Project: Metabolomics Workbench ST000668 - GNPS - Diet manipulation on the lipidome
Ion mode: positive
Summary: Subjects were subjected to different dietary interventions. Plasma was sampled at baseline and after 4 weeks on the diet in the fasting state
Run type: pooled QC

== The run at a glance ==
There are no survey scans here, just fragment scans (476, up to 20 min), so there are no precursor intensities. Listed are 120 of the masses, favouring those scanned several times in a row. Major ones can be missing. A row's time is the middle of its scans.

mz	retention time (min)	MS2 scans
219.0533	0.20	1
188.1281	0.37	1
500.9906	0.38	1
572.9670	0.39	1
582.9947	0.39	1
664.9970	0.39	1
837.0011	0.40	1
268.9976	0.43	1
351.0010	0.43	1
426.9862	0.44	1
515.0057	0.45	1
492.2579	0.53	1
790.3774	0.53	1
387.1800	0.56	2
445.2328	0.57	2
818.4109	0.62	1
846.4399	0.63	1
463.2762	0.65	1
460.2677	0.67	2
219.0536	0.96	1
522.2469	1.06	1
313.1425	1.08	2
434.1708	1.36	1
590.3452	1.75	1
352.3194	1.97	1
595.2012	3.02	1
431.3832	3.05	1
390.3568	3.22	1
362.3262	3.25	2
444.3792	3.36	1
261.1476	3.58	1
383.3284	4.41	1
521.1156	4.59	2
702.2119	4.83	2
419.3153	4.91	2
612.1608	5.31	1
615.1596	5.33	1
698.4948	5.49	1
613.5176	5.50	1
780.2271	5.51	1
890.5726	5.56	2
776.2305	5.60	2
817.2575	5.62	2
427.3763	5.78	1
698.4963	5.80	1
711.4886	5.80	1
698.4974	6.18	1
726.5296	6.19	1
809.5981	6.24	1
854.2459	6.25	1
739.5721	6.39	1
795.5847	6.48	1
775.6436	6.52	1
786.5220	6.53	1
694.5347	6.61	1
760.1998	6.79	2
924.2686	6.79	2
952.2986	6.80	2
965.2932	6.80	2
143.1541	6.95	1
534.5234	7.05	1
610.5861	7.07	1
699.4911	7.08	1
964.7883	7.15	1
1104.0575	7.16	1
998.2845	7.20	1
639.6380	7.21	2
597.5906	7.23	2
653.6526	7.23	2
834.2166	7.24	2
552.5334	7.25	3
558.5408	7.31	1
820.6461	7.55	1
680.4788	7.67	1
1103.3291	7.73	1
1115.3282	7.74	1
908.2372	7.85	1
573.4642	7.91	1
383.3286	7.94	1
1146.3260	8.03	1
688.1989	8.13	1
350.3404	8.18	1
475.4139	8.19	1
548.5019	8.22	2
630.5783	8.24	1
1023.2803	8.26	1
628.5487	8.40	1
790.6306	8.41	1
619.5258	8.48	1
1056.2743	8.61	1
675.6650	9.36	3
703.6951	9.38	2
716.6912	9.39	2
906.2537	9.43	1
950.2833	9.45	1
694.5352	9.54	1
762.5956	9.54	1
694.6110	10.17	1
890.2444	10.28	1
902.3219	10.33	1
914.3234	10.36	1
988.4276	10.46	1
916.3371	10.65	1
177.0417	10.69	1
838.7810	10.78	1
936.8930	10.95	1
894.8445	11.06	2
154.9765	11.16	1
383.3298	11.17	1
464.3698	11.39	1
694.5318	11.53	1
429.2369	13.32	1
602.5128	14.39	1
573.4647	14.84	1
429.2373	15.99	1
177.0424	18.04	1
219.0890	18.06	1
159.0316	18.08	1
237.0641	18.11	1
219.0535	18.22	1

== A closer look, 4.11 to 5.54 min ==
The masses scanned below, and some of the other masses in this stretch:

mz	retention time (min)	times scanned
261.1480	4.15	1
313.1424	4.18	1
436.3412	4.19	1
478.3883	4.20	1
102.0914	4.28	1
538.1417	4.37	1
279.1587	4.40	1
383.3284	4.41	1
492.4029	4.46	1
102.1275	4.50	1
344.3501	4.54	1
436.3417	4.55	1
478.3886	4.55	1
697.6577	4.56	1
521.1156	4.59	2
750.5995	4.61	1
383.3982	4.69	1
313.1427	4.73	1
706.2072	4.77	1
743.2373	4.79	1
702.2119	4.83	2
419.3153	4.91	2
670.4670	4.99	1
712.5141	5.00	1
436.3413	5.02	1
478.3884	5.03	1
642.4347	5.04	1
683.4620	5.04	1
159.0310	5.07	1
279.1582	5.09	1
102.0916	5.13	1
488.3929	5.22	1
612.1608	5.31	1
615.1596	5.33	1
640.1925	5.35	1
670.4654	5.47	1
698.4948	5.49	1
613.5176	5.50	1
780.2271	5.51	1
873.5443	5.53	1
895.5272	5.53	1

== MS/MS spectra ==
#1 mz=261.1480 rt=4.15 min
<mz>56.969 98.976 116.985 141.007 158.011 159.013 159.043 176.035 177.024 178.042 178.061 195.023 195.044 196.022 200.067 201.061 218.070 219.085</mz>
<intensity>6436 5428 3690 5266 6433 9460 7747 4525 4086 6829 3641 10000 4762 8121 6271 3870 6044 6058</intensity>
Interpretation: Ion formula probably C16H21O3+. A better scan would help confirm this.

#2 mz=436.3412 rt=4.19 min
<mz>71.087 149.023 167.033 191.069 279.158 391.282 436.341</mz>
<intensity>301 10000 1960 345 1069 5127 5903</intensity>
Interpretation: Ion C26H46NO4+, likely [M+NH4]+ of C26H42O4; structure open. Confidence 0.87. Likely class: Benzene and substituted derivatives. A better scan would help confirm this.
Peak formulas, by exact mass: 149.023: C8H5O3+; 167.033: C8H7O4+; 279.158: C16H23O4+; 391.282: C24H39O4+ (C2H7N lost); 436.341: precursor

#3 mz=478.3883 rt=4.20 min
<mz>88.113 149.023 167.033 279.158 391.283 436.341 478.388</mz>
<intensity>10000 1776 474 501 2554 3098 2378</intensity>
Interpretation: Ion formula probably C29H52NO4+.

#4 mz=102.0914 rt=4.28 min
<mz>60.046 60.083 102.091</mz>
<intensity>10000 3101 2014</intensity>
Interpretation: Ion formula probably C5H12NO+. Some main peaks are unassigned, so the spectrum may be mixed.

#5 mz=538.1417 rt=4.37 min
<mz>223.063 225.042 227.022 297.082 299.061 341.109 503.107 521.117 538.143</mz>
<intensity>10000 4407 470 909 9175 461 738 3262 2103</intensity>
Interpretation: Reads as siloxane background ion. Confidence 0.95.

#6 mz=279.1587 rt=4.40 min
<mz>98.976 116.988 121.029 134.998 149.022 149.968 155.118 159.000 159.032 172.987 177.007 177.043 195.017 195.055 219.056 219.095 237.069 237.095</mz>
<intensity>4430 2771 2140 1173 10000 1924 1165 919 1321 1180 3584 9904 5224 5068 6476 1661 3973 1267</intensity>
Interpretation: Ion C16H23O4+, likely [M+H]+ of C16H22O4; structure open. Some main peaks are unassigned, so the spectrum may be mixed.

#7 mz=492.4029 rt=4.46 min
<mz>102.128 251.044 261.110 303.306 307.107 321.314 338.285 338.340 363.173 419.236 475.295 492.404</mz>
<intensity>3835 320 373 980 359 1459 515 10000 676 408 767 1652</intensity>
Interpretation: Ion formula probably C30H54NO4+. A better scan would help confirm this. Confidence 0.71.
Peak formulas, by exact mass: 102.128: C6H16N+; 303.306: C22H39+; 321.314: C22H41O+; 338.340: C22H44NO+; 492.404: precursor

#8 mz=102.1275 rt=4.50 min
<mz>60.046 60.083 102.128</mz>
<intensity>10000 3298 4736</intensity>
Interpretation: Ion formula probably C6H16N+. Some main peaks are unassigned, so the spectrum may be mixed.

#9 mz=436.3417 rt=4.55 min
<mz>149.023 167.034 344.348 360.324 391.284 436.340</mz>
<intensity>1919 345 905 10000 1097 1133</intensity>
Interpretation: Ion formula probably C26H46NO4+. Confidence 0.88. Likely class: Benzene and substituted derivatives.
Peak formulas, by exact mass: 149.023: C8H5O3+; 360.324: C24H42NO+ (C2H4O3 lost); 391.284: C24H39O4+ (C2H7N lost); 436.340: precursor

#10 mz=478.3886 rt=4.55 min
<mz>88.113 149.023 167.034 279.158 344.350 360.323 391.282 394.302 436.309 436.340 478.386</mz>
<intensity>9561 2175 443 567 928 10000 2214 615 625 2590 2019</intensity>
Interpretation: Ion formula probably C29H52NO4+. Confidence 0.83.
Peak formulas, by exact mass: 88.113: C5H14N+; 149.023: C8H5O3+; 167.034: C8H7O4+; 279.158: C16H23O4+; 344.350: C21H46NO2+; 391.282: C24H39O4+ (C5H13N lost); 436.340: C26H46NO4+ (C3H6 lost); 478.386: precursor

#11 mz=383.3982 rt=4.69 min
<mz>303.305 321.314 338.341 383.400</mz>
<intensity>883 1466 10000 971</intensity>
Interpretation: Ion formula probably C24H51N2O+. Confidence 0.83.
Peak formulas, by exact mass: 338.341: C22H44NO+ (C2H7N lost); 383.400: precursor

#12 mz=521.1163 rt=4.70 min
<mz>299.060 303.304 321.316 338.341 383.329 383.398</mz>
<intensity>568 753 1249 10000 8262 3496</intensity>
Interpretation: Reads as siloxane background ion. A better scan would help confirm this. Confidence 0.93.

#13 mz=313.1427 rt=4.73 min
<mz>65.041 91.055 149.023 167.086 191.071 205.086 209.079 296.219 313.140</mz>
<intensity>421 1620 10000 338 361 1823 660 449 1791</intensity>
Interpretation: Likely Benzyl butyl phthalate, CCCCOC(=O)c1ccccc1C(=O)OCc1ccccc1 or a close isomer (C19H20O4, [M+H]+). Confidence 0.78.
Chance of each structure for C19H20O4 [M+H]+: 43% Benzyl butyl phthalate, CCCCOC(=O)c1ccccc1C(=O)OCc1ccccc1; 57% none of these
Peak formulas, by exact mass: 91.055: C7H7+; 149.023: C8H5O3+; 205.086: C12H13O3+; 313.140: precursor

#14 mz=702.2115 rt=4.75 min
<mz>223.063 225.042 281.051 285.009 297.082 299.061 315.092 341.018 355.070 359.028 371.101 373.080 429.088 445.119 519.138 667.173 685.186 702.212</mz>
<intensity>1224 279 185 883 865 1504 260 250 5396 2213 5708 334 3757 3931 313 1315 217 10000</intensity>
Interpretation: Reads as siloxane background ion. Confidence 0.95.

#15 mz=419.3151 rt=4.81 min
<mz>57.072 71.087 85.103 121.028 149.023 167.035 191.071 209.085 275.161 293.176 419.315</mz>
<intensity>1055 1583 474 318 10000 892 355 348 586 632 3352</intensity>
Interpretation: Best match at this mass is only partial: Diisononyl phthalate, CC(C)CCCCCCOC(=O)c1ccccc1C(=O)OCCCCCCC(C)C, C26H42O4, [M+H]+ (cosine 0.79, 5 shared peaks). Ranked ion formulas (unconfirmed): C26H43O4+ 0.71. Top candidate: [M+H]+ of C26H42O4. Under C26H43O4+: peaks explained: 293.176 C17H25O4+, 167.035 C8H7O4+, 149.023 C8H5O3+.

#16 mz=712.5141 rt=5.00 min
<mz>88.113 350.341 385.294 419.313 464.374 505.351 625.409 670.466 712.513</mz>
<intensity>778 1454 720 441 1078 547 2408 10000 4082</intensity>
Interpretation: Ranked ion formulas (unconfirmed): C43H70NO7+ 0.61. Top candidate: [M+H]+ of C43H69NO7. Under C43H70NO7+: assigned ions: 670.466 C40H64NO7+, 625.409 C38H57O7+, 505.351 C30H49O6+, 464.374 C28H50NO4+, 419.313 C26H43O4+, 385.294 C22H41O5+, 350.341 C23H44NO+, 88.113 C5H14N+. Precursor loses C3H6 to 670.466.

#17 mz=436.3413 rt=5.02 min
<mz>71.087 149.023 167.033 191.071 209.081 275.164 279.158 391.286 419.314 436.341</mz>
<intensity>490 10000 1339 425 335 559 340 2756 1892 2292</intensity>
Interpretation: Ion C26H46NO4+, likely [M+NH4]+ of C26H42O4; structure open. A better scan would help confirm this. Confidence 0.87.
Peak formulas, by exact mass: 149.023: C8H5O3+; 167.033: C8H7O4+; 191.071: C11H11O3+; 391.286: C24H39O4+ (C2H7N lost); 419.314: C26H43O4+ (NH3 lost); 436.341: precursor

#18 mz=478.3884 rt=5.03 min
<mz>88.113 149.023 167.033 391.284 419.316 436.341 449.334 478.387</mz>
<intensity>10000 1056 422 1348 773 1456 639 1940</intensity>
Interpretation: Ion formula probably C29H52NO4+. Confidence 0.83.
Peak formulas, by exact mass: 88.113: C5H14N+; 149.023: C8H5O3+; 167.033: C8H7O4+; 391.284: C24H39O4+ (C5H13N lost); 419.316: C26H43O4+ (C3H9N lost); 436.341: C26H46NO4+ (C3H6 lost); 478.387: precursor

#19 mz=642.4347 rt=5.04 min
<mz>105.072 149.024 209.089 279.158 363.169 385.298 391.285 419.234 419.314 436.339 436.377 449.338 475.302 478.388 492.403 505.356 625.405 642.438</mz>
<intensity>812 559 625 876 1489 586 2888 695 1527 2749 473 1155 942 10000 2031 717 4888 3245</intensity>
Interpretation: Ranked ion formulas (unconfirmed): C38H60NO7+ 0.80. Top candidate: [M+NH4]+ of C38H56O7. Under C38H60NO7+: fragment formulas: 625.405 C38H57O7+, 492.403 C30H54NO4+, 478.388 C29H52NO4+, 475.302 C28H43O6+, 449.338 C31H45O2+, 436.377 C27H50NO3+, 419.314 C26H43O4+, 391.285 C24H39O4+, 279.158 C16H23O4+, 149.024 C8H5O3+.

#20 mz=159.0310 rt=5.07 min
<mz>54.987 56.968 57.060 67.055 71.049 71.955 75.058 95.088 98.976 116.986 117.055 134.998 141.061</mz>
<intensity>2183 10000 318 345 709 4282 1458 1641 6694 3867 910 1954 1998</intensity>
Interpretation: Reads as inorganic or metal-containing ion. Confidence 0.80.

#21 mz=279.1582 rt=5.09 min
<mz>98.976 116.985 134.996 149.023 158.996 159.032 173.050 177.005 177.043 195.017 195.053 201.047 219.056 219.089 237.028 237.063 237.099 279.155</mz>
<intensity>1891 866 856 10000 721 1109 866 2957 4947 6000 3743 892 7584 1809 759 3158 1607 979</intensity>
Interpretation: Ion C16H23O4+, likely [M+H]+ of C16H22O4; structure open. Some main peaks are unassigned, so the spectrum may be mixed.

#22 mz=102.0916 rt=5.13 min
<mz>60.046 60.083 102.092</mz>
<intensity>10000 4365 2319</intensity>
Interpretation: Ion formula probably C5H12NO+. Some main peaks are unassigned, so the spectrum may be mixed.

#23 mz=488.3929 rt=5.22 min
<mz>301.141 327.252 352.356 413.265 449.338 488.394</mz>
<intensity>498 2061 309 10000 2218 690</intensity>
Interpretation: Ion formula probably C27H54NO6+. Some main peaks are unassigned, so the spectrum may be mixed.

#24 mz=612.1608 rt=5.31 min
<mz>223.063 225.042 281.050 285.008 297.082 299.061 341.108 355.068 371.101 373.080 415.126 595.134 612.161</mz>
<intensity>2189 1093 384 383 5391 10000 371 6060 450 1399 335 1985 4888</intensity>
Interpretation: Reads as siloxane background ion. Confidence 0.95.

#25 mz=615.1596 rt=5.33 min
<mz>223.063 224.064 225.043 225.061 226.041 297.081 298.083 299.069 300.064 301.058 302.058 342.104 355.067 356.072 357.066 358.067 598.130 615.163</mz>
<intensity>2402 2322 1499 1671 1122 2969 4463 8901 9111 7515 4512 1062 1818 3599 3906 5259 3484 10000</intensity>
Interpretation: Ranked ion formulas (unconfirmed): C32H27N2O11+ 0.24; C24H31N4O13S+ 0.14.

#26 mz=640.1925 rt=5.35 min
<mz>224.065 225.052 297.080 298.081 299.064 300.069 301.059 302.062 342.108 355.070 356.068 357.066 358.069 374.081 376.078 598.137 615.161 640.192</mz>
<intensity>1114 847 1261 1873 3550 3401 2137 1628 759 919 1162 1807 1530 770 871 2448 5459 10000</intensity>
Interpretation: Reads as siloxane background ion. A better scan would help confirm this. Confidence 0.93.

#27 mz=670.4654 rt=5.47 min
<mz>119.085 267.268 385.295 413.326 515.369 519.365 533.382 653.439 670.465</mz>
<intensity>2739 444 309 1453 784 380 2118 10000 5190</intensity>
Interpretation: Ion C40H64NO7+, likely [M+NH4]+ of C40H60O7; structure open. Confidence 0.79.
Peak formulas, by exact mass: 119.085: C9H11+; 267.268: C18H35O+; 413.326: C24H45O5+; 515.369: C32H51O5+; 533.382: C32H53O6+; 653.439: C40H61O7+ (NH3 lost); 670.465: precursor

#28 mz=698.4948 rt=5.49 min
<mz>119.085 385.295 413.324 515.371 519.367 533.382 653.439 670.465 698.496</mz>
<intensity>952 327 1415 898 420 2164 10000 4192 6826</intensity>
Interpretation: Ranked ion formulas (unconfirmed): C42H68NO7+ 0.12. Precursor loses C2H4 to 670.465, C2H7N to 653.439. Small ions: 119.085 C9H11+.

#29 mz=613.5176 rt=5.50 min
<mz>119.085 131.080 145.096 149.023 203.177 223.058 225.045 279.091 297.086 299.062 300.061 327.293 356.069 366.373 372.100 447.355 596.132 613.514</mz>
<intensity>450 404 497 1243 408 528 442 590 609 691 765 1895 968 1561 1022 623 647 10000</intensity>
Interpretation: Small ions: 131.080 C5H11N2O2+, 119.085 C9H11+.

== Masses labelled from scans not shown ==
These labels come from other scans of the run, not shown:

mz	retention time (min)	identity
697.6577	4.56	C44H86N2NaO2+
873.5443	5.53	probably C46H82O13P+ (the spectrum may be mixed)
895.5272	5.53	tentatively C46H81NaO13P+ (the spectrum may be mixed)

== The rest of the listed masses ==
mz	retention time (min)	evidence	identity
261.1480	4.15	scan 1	tentatively C16H21O3+
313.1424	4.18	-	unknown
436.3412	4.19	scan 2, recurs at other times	probably C26H42O4 [M+NH4]+ (perhaps background, or a peak's tail)
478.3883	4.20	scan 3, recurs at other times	tentatively C29H52NO4+ (perhaps background, or a peak's tail)
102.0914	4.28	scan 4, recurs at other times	tentatively C5H12NO+ (the spectrum may be mixed) (perhaps background, or a peak's tail)
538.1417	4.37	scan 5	probably a siloxane background ion
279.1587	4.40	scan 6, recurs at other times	probably C16H22O4 [M+H]+ (the spectrum may be mixed) (perhaps background, or a peak's tail)
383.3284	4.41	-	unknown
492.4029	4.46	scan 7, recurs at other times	tentatively C30H54NO4+ (perhaps background, or a peak's tail)
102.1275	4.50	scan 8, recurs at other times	tentatively C6H16N+ (the spectrum may be mixed) (perhaps background, or a peak's tail)
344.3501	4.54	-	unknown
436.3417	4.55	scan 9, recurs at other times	tentatively C26H46NO4+ (perhaps background, or a peak's tail)
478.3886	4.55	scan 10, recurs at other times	tentatively C29H52NO4+ (perhaps background, or a peak's tail)
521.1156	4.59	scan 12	probably a siloxane background ion
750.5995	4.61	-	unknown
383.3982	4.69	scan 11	tentatively C24H51N2O+
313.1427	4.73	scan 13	likely Benzyl butyl phthalate or an isomer, C19H20O4 [M+H]+, usually a lab contaminant
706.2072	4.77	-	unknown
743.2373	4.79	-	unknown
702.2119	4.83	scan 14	probably a siloxane background ion
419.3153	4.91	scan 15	unknown
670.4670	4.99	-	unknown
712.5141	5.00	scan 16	unknown
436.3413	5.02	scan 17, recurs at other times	probably C26H42O4 [M+NH4]+ (perhaps background, or a peak's tail)
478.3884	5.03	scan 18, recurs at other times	tentatively C29H52NO4+ (perhaps background, or a peak's tail)
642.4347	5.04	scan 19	unknown
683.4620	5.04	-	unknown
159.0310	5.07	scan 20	probably an inorganic or metal-containing ion
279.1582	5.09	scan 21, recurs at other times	probably C16H22O4 [M+H]+ (the spectrum may be mixed) (perhaps background, or a peak's tail)
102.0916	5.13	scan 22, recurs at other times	tentatively C5H12NO+ (the spectrum may be mixed) (perhaps background, or a peak's tail)
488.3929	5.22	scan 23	tentatively C27H54NO6+ (the spectrum may be mixed)
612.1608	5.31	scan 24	probably a siloxane background ion
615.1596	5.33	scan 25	unknown
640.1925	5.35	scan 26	probably a siloxane background ion
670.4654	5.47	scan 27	probably C40H60O7 [M+NH4]+
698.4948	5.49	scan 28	unknown
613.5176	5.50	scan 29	unknown
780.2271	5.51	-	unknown